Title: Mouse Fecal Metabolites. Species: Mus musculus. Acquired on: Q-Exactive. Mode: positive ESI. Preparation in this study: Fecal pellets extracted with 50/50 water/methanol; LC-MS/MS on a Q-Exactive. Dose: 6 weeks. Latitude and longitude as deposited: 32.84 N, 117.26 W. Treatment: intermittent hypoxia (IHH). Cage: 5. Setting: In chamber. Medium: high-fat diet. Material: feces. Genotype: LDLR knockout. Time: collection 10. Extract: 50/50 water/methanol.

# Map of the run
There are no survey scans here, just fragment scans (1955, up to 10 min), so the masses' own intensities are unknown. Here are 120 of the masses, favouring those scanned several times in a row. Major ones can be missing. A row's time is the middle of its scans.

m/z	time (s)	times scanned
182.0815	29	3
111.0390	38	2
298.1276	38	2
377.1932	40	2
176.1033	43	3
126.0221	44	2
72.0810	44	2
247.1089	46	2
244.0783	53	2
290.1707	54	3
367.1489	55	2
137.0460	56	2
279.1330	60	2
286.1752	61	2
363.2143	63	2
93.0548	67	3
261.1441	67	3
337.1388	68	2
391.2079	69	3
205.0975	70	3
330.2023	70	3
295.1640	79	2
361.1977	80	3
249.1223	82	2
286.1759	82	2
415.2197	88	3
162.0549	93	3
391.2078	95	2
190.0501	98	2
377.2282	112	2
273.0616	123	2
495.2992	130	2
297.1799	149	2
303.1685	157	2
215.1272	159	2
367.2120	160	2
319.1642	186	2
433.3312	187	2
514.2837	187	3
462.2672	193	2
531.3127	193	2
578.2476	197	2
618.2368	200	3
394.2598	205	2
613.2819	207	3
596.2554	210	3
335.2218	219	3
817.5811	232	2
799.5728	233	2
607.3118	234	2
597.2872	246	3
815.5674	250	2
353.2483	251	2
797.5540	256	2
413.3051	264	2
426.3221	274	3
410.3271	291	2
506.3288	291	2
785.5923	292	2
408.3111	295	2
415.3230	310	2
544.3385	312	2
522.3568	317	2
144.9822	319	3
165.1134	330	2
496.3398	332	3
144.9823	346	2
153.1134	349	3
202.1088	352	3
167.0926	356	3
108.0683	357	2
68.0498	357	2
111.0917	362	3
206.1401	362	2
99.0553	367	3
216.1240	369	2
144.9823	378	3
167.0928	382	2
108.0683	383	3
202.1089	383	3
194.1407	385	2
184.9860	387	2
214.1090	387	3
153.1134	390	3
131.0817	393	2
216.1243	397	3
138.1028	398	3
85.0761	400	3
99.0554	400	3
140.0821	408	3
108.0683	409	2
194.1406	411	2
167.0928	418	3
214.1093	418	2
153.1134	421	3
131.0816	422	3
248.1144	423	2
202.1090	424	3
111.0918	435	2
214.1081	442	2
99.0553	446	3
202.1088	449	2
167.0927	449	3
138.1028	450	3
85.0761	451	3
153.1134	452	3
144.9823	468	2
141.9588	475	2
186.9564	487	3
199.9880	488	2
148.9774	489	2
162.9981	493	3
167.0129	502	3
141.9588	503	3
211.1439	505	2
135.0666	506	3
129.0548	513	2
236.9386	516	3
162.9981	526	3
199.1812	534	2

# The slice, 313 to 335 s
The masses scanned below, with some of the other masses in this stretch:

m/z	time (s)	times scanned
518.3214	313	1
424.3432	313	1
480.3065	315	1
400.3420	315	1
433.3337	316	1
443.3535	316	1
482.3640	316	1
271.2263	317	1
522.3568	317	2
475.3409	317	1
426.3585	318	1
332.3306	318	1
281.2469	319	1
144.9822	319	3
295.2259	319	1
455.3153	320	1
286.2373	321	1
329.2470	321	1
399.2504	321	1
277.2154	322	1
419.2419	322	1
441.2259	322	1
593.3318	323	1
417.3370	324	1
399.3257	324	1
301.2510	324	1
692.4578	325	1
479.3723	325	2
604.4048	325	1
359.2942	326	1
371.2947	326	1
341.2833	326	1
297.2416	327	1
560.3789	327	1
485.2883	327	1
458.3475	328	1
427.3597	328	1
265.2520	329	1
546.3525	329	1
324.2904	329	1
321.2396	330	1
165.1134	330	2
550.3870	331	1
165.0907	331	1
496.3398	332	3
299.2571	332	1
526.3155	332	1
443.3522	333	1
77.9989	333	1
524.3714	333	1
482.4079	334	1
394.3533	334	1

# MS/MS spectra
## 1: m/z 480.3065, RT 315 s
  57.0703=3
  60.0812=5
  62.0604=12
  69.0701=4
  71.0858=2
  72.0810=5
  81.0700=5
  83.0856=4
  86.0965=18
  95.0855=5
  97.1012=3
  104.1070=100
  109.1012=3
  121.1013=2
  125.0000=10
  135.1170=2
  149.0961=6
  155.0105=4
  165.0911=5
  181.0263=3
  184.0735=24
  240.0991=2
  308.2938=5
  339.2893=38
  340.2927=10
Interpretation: The ion is C23H47NO7P+. Confidence 0.99. Class: Glycerophospholipids.
Peaks:
- 60.0812 = C3H10N+
- 62.0604 = C2H8NO+
- 69.0701 = C5H9+
- 72.0810 = C4H10N+
- 81.0700 = C6H9+
- 86.0965 = C5H12N+
- 95.0855 = C7H11+
- 104.1070 = C5H14NO+
- 125.0000 = C2H6O4P+
- 149.0961 = C10H13O+
- 155.0105 = C3H8O5P+
- 165.0911 = C10H13O2+
- 184.0735 = C5H15NO4P+
- 308.2938 = C20H38NO+
- 339.2893 = C21H39O3+

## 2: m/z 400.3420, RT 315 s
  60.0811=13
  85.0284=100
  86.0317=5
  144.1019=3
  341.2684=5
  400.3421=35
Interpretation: The ion is C23H46NO4+. Confidence 1.00. Class: Fatty Acyls.
Peaks:
- 60.0811 = C3H10N+
- 85.0284 = C4H5O2+
- 341.2684 = C20H37O4+ (loss of C3H9N)
- 400.3421 = precursor

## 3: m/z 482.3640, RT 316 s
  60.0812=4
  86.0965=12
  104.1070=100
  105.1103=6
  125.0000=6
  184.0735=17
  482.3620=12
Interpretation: LPC O-16:0, C24H52NO6P, [M+H]+ (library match). (ether lysophosphatidylcholine).
Peaks:
- 60.0812 = C3H10N+
- 86.0965 = C5H12N+
- 104.1070 = C5H14NO+
- 125.0000 = C2H6O4P+
- 184.0735 = C5H15NO4P+
- 482.3620 = precursor

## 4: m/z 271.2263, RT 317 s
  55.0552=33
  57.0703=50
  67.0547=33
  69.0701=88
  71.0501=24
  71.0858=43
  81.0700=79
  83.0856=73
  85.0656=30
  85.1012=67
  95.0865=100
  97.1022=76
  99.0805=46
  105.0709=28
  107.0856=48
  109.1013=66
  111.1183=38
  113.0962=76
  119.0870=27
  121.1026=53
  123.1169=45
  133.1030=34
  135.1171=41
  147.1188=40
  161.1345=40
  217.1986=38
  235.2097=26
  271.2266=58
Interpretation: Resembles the [M+H]+ spectrum of FA 18:2;O (m/z 297.2424); the precursor differs by -C2H2. Likely C16H30O3, observed as [M+H]+. Most simply C2H2 fewer, position undetermined. The scaffold is a hypothesis.
Peaks:
- 55.0552 = C4H7+
- 57.0703 = C4H9+
- 67.0547 = C5H7+
- 69.0701 = C5H9+
- 71.0501 = C4H7O+
- 71.0858 = C5H11+
- 81.0700 = C6H9+
- 83.0856 = C6H11+
- 85.0656 = C5H9O+
- 85.1012 = C6H13+
- 95.0865 = C7H11+
- 97.1022 = C7H13+
- 99.0805 = C6H11O+
- 105.0709 = C8H9+
- 107.0856 = C8H11+
- 109.1013 = C8H13+
- 113.0962 = C7H13O+
- 123.1169 = C9H15+
- 135.1171 = C10H15+
- 271.2266 = precursor

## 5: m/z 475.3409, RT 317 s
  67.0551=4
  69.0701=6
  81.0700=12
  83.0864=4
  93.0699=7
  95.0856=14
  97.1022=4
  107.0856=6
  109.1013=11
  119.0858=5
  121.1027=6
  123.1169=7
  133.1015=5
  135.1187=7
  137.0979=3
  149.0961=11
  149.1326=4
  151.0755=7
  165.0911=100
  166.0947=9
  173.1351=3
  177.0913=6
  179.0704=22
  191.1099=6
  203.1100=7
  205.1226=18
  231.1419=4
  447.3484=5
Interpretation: The ion is C29H47O5+. Confidence 0.99. Class: Prenol lipids.
Peaks:
- 69.0701 = C5H9+
- 81.0700 = C6H9+
- 93.0699 = C7H9+
- 95.0856 = C7H11+
- 107.0856 = C8H11+
- 109.1013 = C8H13+
- 119.0858 = C9H11+
- 123.1169 = C9H15+
- 133.1015 = C10H13+
- 149.0961 = C10H13O+
- 149.1326 = C11H17+
- 151.0755 = C9H11O2+
- 165.0911 = C10H13O2+
- 177.0913 = C11H13O2+
- 179.0704 = C10H11O3+
- 205.1226 = C13H17O2+
- 447.3484 = C28H47O4+ (loss of CO)

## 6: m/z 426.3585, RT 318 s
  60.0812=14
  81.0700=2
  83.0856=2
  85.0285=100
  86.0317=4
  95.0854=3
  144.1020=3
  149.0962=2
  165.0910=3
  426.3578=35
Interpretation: The ion is C25H48NO4+. Confidence 1.00. Class: Fatty Acyls.
Peaks:
- 60.0812 = C3H10N+
- 85.0285 = C4H5O2+
- 426.3578 = precursor

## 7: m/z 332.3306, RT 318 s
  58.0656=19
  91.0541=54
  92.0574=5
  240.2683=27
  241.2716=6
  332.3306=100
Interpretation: Benzyl-dimethyl-tetradecylammonium, CCCCCCCCCCCCCC[N+](C)(C)Cc1ccccc1 or a close isomer (C23H42N, [M]+). Confidence 0.97. Class: Benzene and substituted derivatives.
Peaks:
- 58.0656 = C3H8N+
- 91.0541 = C7H7+
- 240.2683 = C16H34N+ (loss of C7H8)
- 332.3306 = precursor

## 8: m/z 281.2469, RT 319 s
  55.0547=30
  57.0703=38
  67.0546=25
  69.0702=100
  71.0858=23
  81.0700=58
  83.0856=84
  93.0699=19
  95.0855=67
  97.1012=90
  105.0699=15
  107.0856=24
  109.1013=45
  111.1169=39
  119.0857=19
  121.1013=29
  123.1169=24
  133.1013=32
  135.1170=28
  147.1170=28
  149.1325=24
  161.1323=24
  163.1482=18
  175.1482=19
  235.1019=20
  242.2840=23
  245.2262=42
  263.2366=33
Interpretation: The ion is C18H33O2+. Confidence 1.00. Class: Fatty Acyls.
Peaks:
- 55.0547 = C4H7+
- 57.0703 = C4H9+
- 67.0546 = C5H7+
- 69.0702 = C5H9+
- 71.0858 = C5H11+
- 81.0700 = C6H9+
- 83.0856 = C6H11+
- 93.0699 = C7H9+
- 95.0855 = C7H11+
- 97.1012 = C7H13+
- 105.0699 = C8H9+
- 107.0856 = C8H11+
- 109.1013 = C8H13+
- 111.1169 = C8H15+
- 119.0857 = C9H11+
- 121.1013 = C9H13+
- 123.1169 = C9H15+
- 133.1013 = C10H13+
- 135.1170 = C10H15+
- 147.1170 = C11H15+
- 149.1325 = C11H17+
- 163.1482 = C12H19+
- 245.2262 = C18H29+ (loss of 2 H2O)
- 263.2366 = C18H31O+ (loss of H2O)

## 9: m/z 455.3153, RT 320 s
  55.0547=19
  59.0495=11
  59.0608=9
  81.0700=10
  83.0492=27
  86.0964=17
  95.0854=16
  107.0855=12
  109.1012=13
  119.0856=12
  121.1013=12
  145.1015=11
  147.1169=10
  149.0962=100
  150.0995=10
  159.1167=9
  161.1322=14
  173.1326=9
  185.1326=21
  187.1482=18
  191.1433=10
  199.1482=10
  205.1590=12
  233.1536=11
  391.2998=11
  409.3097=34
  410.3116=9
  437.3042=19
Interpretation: The ion is best explained as C29H43O4+.
Peaks:
- 55.0547 = C4H7+
- 59.0495 = C3H7O+
- 81.0700 = C6H9+
- 83.0492 = C5H7O+
- 95.0854 = C7H11+
- 107.0855 = C8H11+
- 109.1012 = C8H13+
- 119.0856 = C9H11+
- 121.1013 = C9H13+
- 145.1015 = C11H13+
- 147.1169 = C11H15+
- 149.0962 = C10H13O+
- 159.1167 = C12H15+
- 161.1322 = C12H17+
- 173.1326 = C13H17+
- 185.1326 = C14H17+
- 187.1482 = C14H19+
- 191.1433 = C13H19O+
- 199.1482 = C15H19+
- 205.1590 = C14H21O+
- 233.1536 = C15H21O2+
- 391.2998 = C28H39O+ (loss of CH2O2 + H2O)
- 409.3097 = C28H41O2+ (loss of CH2O2)
- 437.3042 = C29H41O3+ (loss of H2O)

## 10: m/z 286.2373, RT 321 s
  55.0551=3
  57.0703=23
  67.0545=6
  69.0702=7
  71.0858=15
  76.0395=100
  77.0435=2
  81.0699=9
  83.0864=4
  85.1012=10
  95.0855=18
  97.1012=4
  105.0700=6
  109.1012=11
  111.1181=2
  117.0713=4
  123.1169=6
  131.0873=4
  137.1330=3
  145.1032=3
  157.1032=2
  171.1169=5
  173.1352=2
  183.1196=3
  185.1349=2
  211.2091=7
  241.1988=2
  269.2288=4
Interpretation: C16H31NO3, [M+H]+: Gly-C14:0 or an isomer (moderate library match). CCCCCCCCCCCCCC(=O)NCC(=O)O The spectrum does not place double bonds or branches. Belongs to Organic acids and derivatives / Carboxylic acids and derivatives.
Peaks:
- 55.0551 = C4H7+
- 57.0703 = C4H9+
- 67.0545 = C5H7+
- 69.0702 = C5H9+
- 71.0858 = C5H11+
- 76.0395 = C2H6NO2+
- 81.0699 = C6H9+
- 83.0864 = C6H11+
- 85.1012 = C6H13+
- 95.0855 = C7H11+
- 97.1012 = C7H13+
- 109.1012 = C8H13+
- 123.1169 = C9H15+
- 137.1330 = C10H17+

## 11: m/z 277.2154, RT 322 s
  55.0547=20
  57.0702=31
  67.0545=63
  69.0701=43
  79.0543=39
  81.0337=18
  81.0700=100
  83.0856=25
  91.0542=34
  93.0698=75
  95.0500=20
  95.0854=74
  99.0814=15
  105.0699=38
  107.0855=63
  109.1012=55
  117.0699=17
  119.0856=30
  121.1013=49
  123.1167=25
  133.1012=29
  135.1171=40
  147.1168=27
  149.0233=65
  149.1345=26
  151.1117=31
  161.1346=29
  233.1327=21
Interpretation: FA 18:4, C18H28O2, [M+H]+ (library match). Belongs to fatty acid.
Peaks:
- 55.0547 = C4H7+
- 57.0702 = C4H9+
- 67.0545 = C5H7+
- 69.0701 = C5H9+
- 79.0543 = C6H7+
- 81.0337 = C5H5O+
- 81.0700 = C6H9+
- 83.0856 = C6H11+
- 91.0542 = C7H7+
- 93.0698 = C7H9+
- 95.0500 = C6H7O+
- 95.0854 = C7H11+
- 99.0814 = C6H11O+
- 105.0699 = C8H9+
- 107.0855 = C8H11+
- 109.1012 = C8H13+
- 117.0699 = C9H9+
- 119.0856 = C9H11+
- 121.1013 = C9H13+
- 123.1167 = C9H15+
- 133.1012 = C10H13+
- 135.1171 = C10H15+
- 147.1168 = C11H15+
- 151.1117 = C10H15O+

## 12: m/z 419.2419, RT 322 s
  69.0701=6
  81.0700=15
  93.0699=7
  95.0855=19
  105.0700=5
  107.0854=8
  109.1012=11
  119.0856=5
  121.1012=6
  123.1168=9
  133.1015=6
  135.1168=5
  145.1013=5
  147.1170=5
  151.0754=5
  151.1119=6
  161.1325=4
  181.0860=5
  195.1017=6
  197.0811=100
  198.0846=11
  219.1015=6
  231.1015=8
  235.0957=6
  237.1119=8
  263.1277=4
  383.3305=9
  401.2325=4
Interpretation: The ion is C24H35O6+. Confidence 1.00. Class: Prenol lipids.
Peaks:
- 69.0701 = C5H9+
- 81.0700 = C6H9+
- 93.0699 = C7H9+
- 95.0855 = C7H11+
- 105.0700 = C8H9+
- 107.0854 = C8H11+
- 109.1012 = C8H13+
- 119.0856 = C9H11+
- 121.1012 = C9H13+
- 123.1168 = C9H15+
- 133.1015 = C10H13+
- 135.1168 = C10H15+
- 145.1013 = C11H13+
- 147.1170 = C11H15+
- 151.0754 = C9H11O2+
- 151.1119 = C10H15O+
- 161.1325 = C12H17+
- 181.0860 = C10H13O3+
- 195.1017 = C11H15O3+
- 197.0811 = C10H13O4+
- 219.1015 = C13H15O3+
- 231.1015 = C14H15O3+
- 235.0957 = C13H15O4+
- 237.1119 = C13H17O4+

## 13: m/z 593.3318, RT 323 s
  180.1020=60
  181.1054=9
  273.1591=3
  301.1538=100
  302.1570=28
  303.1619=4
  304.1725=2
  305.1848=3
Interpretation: The ion is C33H45N4O6+. Confidence 1.00. Class: Tetrapyrroles and derivatives.
Peaks:
- 180.1020 = C10H14NO2+
- 301.1538 = C17H21N2O3+

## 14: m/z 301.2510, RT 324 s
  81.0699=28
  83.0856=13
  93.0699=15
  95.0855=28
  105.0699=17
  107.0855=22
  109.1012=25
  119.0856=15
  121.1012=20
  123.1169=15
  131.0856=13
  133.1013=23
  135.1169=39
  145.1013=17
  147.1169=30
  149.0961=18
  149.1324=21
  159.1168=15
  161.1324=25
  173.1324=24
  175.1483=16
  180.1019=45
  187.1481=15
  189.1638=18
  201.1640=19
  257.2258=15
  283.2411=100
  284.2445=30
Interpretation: The ion is C21H33O+. Confidence 0.99.
Peaks:
- 81.0699 = C6H9+
- 83.0856 = C6H11+
- 93.0699 = C7H9+
- 95.0855 = C7H11+
- 105.0699 = C8H9+
- 107.0855 = C8H11+
- 109.1012 = C8H13+
- 119.0856 = C9H11+
- 121.1012 = C9H13+
- 123.1169 = C9H15+
- 131.0856 = C10H11+
- 133.1013 = C10H13+
- 135.1169 = C10H15+
- 145.1013 = C11H13+
- 147.1169 = C11H15+
- 149.0961 = C10H13O+
- 149.1324 = C11H17+
- 159.1168 = C12H15+
- 161.1324 = C12H17+
- 173.1324 = C13H17+
- 175.1483 = C13H19+
- 187.1481 = C14H19+
- 189.1638 = C14H21+
- 201.1640 = C15H21+
- 257.2258 = C19H29+ (loss of C2H4O)
- 283.2411 = C21H31+ (loss of H2O)
Chance of each structure:
- 3alpha-hydroxy-5alpha-pregnan-20-one, CC(=O)C1CCC2C3CCC4CC(O)CCC4(C)C3CCC12C as [M+H-H2O]+ (0.16)
- 5alpha-Pregn-2-en-20-one, CC(=O)C1CCC2C3CCC4CC=CCC4(C)C3CCC12C as [M+H]+ (0.04)
- none of these (0.80)

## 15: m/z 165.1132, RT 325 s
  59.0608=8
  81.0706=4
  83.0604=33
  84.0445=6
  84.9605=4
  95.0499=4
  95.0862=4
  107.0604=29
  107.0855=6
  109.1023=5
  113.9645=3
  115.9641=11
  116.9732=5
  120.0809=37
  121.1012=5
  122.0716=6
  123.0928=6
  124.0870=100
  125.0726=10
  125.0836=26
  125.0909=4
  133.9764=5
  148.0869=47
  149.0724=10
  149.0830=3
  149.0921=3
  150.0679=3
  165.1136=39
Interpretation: The ion is C8H13N4+. Confidence 1.00.
Peaks:
- 59.0608 = C2H7N2+
- 83.0604 = C4H7N2+ (loss of C4H6N2)
- 107.0604 = C6H7N2+ (loss of C2H6N2)
- 122.0716 = C6H8N3+ (loss of C2H5N)
- 124.0870 = C6H10N3+ (loss of C2H3N)
- 148.0869 = C8H10N3+ (loss of NH3)
- 165.1136 = precursor

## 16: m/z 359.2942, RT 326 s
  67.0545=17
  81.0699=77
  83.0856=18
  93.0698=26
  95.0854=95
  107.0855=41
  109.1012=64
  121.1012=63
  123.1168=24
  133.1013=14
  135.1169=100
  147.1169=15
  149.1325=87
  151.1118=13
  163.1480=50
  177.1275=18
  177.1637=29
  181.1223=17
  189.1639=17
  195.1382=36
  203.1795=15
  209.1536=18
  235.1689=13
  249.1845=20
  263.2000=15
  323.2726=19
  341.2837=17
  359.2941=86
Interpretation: The ion is C24H39O2+. Confidence 1.00. Class: Steroids and steroid derivatives.
Peaks:
- 67.0545 = C5H7+
- 81.0699 = C6H9+
- 83.0856 = C6H11+
- 93.0698 = C7H9+
- 95.0854 = C7H11+
- 107.0855 = C8H11+
- 109.1012 = C8H13+
- 121.1012 = C9H13+
- 123.1168 = C9H15+
- 133.1013 = C10H13+
- 135.1169 = C10H15+
- 147.1169 = C11H15+
- 149.1325 = C11H17+
- 151.1118 = C10H15O+
- 163.1480 = C12H19+
- 177.1275 = C12H17O+
- 177.1637 = C13H21+
- 181.1223 = C11H17O2+
- 189.1639 = C14H21+
- 195.1382 = C12H19O2+
- 203.1795 = C15H23+
- 209.1536 = C13H21O2+
- 235.1689 = C15H23O2+
- 249.1845 = C16H25O2+
- 263.2000 = C17H27O2+ (loss of C7H12)
- 323.2726 = C24H35+ (loss of 2 H2O)
- 341.2837 = C24H37O+ (loss of H2O)
- 359.2941 = precursor

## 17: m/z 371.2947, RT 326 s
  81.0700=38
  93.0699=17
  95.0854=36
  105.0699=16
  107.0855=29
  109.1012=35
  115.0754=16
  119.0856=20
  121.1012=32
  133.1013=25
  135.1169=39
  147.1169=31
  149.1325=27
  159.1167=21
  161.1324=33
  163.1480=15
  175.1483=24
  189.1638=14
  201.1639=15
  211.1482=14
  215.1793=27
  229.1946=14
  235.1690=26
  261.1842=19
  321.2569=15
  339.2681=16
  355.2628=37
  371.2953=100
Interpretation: The ion is C25H39O2+. Confidence 0.99. Class: Steroids and steroid derivatives.
Peaks:
- 81.0700 = C6H9+
- 93.0699 = C7H9+
- 95.0854 = C7H11+
- 105.0699 = C8H9+
- 107.0855 = C8H11+
- 109.1012 = C8H13+
- 115.0754 = C6H11O2+
- 119.0856 = C9H11+
- 121.1012 = C9H13+
- 133.1013 = C10H13+
- 135.1169 = C10H15+
- 147.1169 = C11H15+
- 149.1325 = C11H17+
- 159.1167 = C12H15+
- 161.1324 = C12H17+
- 163.1480 = C12H19+
- 175.1483 = C13H19+
- 189.1638 = C14H21+
- 201.1639 = C15H21+
- 211.1482 = C16H19+
- 215.1793 = C16H23+
- 229.1946 = C17H25+
- 235.1690 = C15H23O2+
- 261.1842 = C17H25O2+
- 321.2569 = C24H33+
- 339.2681 = C24H35O+ (loss of CH4O)
- 355.2628 = C24H35O2+ (loss of CH4)
- 371.2953 = precursor

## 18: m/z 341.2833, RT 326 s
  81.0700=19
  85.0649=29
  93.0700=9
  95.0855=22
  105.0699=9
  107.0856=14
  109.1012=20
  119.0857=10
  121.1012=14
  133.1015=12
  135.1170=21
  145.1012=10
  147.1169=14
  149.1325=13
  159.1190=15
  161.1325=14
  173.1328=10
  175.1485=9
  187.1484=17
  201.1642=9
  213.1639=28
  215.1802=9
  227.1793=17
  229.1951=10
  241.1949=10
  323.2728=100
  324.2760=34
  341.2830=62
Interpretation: The ion is C24H37O+. Confidence 1.00. Class: Steroids and steroid derivatives.
Peaks:
- 81.0700 = C6H9+
- 85.0649 = C5H9O+
- 93.0700 = C7H9+
- 95.0855 = C7H11+
- 105.0699 = C8H9+
- 107.0856 = C8H11+
- 109.1012 = C8H13+
- 119.0857 = C9H11+
- 121.1012 = C9H13+
- 133.1015 = C10H13+
- 135.1170 = C10H15+
- 145.1012 = C11H13+
- 147.1169 = C11H15+
- 149.1325 = C11H17+
- 161.1325 = C12H17+
- 173.1328 = C13H17+
- 175.1485 = C13H19+
- 187.1484 = C14H19+
- 201.1642 = C15H21+
- 213.1639 = C16H21+
- 215.1802 = C16H23+
- 227.1793 = C17H23+
- 229.1951 = C17H25+
- 241.1949 = C18H25+
- 323.2728 = C24H35+ (loss of H2O)
- 341.2830 = precursor

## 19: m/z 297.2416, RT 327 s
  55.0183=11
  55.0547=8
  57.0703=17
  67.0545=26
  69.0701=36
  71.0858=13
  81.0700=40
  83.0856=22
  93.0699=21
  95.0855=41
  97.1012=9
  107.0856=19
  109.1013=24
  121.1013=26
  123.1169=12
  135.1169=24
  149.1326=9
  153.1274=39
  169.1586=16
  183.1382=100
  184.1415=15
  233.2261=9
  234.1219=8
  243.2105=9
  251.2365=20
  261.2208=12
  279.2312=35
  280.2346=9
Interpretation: The ion is C18H33O3+. Confidence 1.00.
Peaks:
- 55.0183 = C3H3O+
- 55.0547 = C4H7+
- 57.0703 = C4H9+
- 67.0545 = C5H7+
- 69.0701 = C5H9+
- 71.0858 = C5H11+
- 81.0700 = C6H9+
- 83.0856 = C6H11+
- 93.0699 = C7H9+
- 95.0855 = C7H11+
- 97.1012 = C7H13+
- 107.0856 = C8H11+
- 109.1013 = C8H13+
- 121.1013 = C9H13+
- 123.1169 = C9H15+
- 135.1169 = C10H15+
- 149.1326 = C11H17+
- 153.1274 = C10H17O+
- 169.1586 = C11H21O+
- 183.1382 = C11H19O2+
- 233.2261 = C17H29+ (loss of CH2O2 + H2O)
- 243.2105 = C18H27+ (loss of 3 H2O)
- 251.2365 = C17H31O+ (loss of CH2O2)
- 261.2208 = C18H29O+ (loss of 2 H2O)
- 279.2312 = C18H31O2+ (loss of H2O)

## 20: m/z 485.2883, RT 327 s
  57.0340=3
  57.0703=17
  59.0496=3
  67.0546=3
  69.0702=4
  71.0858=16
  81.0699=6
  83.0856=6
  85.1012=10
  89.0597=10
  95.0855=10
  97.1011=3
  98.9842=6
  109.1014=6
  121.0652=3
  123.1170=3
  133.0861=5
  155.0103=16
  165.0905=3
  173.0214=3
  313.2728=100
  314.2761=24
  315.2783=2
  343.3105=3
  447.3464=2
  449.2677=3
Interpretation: Level 3: C22H45O9P | [M+H]+ | LPG 16:0 or isomer. Branching and the place of the chain on the backbone are not determined. Compound class: lysophosphatidylglycerol.
Peaks:
- 109.1014 = C8H13+
- 155.0103 = C3H8O5P+
- 173.0214 = C3H10O6P+
- 313.2728 = C19H37O3+
- 449.2677 = C22H42O7P+ (loss of 2 H2O)

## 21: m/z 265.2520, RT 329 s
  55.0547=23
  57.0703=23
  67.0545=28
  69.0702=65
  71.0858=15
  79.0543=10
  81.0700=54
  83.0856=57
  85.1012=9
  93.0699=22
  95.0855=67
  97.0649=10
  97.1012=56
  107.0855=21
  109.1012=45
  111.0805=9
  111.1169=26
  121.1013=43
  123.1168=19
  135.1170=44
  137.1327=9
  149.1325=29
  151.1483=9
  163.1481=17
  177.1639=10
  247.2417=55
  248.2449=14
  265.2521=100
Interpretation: The ion is C18H33O+. Confidence 1.00. Class: Fatty Acyls.
Peaks:
- 55.0547 = C4H7+
- 57.0703 = C4H9+
- 67.0545 = C5H7+
- 69.0702 = C5H9+
- 71.0858 = C5H11+
- 79.0543 = C6H7+
- 81.0700 = C6H9+
- 83.0856 = C6H11+
- 85.1012 = C6H13+
- 93.0699 = C7H9+
- 95.0855 = C7H11+
- 97.0649 = C6H9O+
- 97.1012 = C7H13+
- 107.0855 = C8H11+
- 109.1012 = C8H13+
- 111.0805 = C7H11O+
- 111.1169 = C8H15+
- 121.1013 = C9H13+
- 123.1168 = C9H15+
- 135.1170 = C10H15+
- 137.1327 = C10H17+
- 149.1325 = C11H17+
- 151.1483 = C11H19+
- 163.1481 = C12H19+
- 177.1639 = C13H21+ (loss of C5H12O)
- 247.2417 = C18H31+ (loss of H2O)
- 265.2521 = precursor

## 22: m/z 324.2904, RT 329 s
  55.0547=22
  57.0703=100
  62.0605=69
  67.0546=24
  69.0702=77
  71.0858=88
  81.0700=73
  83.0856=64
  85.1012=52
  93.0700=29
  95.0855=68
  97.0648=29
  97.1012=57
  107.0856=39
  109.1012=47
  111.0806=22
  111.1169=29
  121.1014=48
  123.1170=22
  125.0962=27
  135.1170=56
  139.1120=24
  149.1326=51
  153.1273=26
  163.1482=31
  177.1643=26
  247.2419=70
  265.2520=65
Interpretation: [M+H]+ of NAE 18:2, C20H37NO2 (rule-based lipid annotation).
Peaks:
- 55.0547 = C4H7+
- 57.0703 = C4H9+
- 62.0605 = C2H8NO+
- 67.0546 = C5H7+
- 69.0702 = C5H9+
- 71.0858 = C5H11+
- 81.0700 = C6H9+
- 83.0856 = C6H11+
- 85.1012 = C6H13+
- 93.0700 = C7H9+
- 95.0855 = C7H11+
- 97.0648 = C6H9O+
- 97.1012 = C7H13+
- 107.0856 = C8H11+
- 109.1012 = C8H13+
- 111.0806 = C7H11O+
- 111.1169 = C8H15+
- 121.1014 = C9H13+
- 123.1170 = C9H15+
- 125.0962 = C8H13O+
- 135.1170 = C10H15+
- 139.1120 = C9H15O+
- 149.1326 = C11H17+
- 153.1273 = C10H17O+
- 163.1482 = C12H19+
- 177.1643 = C13H21+
- 247.2419 = C18H31+ (loss of C2H7NO2)
- 265.2520 = C18H33O+ (loss of C2H5NO)

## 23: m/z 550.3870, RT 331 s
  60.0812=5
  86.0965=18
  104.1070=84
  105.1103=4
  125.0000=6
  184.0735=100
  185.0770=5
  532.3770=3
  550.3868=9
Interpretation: lysophosphatidylcholine; LPC 20:1; C28H56NO7P; [M+H]+.
Peaks:
- 60.0812 = C3H10N+
- 86.0965 = C5H12N+
- 104.1070 = C5H14NO+
- 125.0000 = C2H6O4P+
- 184.0735 = C5H15NO4P+
- 550.3868 = precursor

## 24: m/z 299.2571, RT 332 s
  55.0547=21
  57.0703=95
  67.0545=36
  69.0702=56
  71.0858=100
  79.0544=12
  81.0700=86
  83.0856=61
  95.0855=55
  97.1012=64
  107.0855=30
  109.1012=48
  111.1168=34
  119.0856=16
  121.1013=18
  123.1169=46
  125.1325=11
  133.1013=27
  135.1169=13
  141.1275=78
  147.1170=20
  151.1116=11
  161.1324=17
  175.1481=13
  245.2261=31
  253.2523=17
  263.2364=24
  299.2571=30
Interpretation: The ion is C18H35O3+. Confidence 1.00. Class: Fatty Acyls.
Peaks:
- 55.0547 = C4H7+
- 57.0703 = C4H9+
- 67.0545 = C5H7+
- 69.0702 = C5H9+
- 71.0858 = C5H11+
- 79.0544 = C6H7+
- 81.0700 = C6H9+
- 83.0856 = C6H11+
- 95.0855 = C7H11+
- 97.1012 = C7H13+
- 107.0855 = C8H11+
- 109.1012 = C8H13+
- 111.1168 = C8H15+
- 119.0856 = C9H11+
- 121.1013 = C9H13+
- 123.1169 = C9H15+
- 125.1325 = C9H17+
- 133.1013 = C10H13+
- 135.1169 = C10H15+
- 141.1275 = C9H17O+
- 147.1170 = C11H15+
- 151.1116 = C10H15O+
- 161.1324 = C12H17+
- 245.2261 = C18H29+ (loss of 3 H2O)
- 253.2523 = C17H33O+ (loss of CH2O2)
- 263.2364 = C18H31O+ (loss of 2 H2O)
- 299.2571 = precursor

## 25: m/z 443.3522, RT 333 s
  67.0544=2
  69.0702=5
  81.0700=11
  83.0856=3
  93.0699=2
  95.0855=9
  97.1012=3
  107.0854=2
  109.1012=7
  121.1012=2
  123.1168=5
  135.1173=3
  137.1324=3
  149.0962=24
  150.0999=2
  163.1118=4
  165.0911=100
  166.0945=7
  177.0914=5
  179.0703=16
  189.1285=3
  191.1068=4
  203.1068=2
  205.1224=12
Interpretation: The ion is C29H47O3+. Confidence 1.00. Class: Prenol lipids.
Peaks:
- 69.0702 = C5H9+
- 81.0700 = C6H9+
- 95.0855 = C7H11+
- 109.1012 = C8H13+
- 123.1168 = C9H15+
- 149.0962 = C10H13O+
- 165.0911 = C10H13O2+
- 177.0914 = C11H13O2+
- 179.0703 = C10H11O3+
- 205.1224 = C13H17O2+

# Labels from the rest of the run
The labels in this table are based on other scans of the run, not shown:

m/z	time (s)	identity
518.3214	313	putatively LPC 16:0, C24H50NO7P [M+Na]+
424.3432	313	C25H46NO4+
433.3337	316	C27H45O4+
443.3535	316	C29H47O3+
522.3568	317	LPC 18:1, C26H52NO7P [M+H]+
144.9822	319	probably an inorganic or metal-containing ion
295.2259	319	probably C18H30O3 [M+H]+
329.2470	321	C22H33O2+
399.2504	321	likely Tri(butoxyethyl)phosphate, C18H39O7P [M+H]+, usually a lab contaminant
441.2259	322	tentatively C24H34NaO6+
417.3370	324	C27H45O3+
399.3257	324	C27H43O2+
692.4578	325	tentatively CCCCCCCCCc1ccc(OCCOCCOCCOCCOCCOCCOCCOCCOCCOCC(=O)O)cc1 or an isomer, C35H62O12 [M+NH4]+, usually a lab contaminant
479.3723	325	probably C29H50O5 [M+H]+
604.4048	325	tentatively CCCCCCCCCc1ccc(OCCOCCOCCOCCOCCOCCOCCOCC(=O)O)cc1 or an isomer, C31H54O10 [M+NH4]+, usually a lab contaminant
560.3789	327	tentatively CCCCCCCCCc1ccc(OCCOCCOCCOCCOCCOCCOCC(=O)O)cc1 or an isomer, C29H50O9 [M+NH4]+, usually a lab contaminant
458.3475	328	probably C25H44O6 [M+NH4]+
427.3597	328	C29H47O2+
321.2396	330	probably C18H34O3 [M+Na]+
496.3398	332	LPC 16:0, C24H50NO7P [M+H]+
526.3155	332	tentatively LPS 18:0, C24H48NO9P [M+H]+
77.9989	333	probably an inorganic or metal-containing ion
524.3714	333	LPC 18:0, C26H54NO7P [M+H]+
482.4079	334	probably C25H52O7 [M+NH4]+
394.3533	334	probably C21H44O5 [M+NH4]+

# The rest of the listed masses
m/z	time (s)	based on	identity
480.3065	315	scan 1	C23H47NO7P+
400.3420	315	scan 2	C23H46NO4+
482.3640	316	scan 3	putatively LPC O-16:0, C24H52NO6P [M+H]+
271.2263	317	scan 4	probably C16H30O3 [M+H]+
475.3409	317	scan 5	C29H47O5+
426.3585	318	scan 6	C25H48NO4+
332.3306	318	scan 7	Benzyl-dimethyl-tetradecylammonium or an isomer, C23H42N [M]+, usually a lab contaminant
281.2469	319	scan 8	C18H33O2+
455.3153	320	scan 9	C29H43O4+
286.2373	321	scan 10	tentatively Gly-C14:0 or an isomer, C16H31NO3 [M+H]+
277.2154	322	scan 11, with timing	putatively FA 18:4, C18H28O2 [M+H]+, though it may just be [M+H-H2O]+ of the molecule that gives 295.2259 (C18H30O3)
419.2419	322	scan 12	C24H35O6+
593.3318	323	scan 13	C33H45N4O6+
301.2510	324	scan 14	C21H33O+
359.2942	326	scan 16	C24H39O2+
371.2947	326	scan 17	C25H39O2+
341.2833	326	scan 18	C24H37O+
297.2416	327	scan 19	C18H33O3+
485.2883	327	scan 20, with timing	tentatively LPG 16:0 or an isomer, C22H45O9P [M+H]+, though it may just be [M+2Na-H]+ of the molecule that gives 458.3475 (C25H44O6)
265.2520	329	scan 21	C18H33O+
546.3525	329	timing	probably [M+Na]+ of the molecule that gives 524.3714 (LPC 18:0)
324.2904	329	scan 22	NAE 18:2, C20H37NO2 [M+H]+
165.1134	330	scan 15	C8H13N4+
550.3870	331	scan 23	LPC 20:1, C28H56NO7P [M+H]+
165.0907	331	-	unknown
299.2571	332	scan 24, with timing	probably [M+H]+ of the molecule that gives 321.2396 (C18H34O3)
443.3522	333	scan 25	C29H47O3+

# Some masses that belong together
- At 330 s, 2 masses probably come from one molecule, C18H34O3: 321.2396 [M+Na]+ and 299.2571 [M+H]+.
- At 333 s, 2 masses probably come from one molecule, LPC 18:0 (C26H54NO7P): 524.3714 [M+H]+ and 546.3525 [M+Na]+.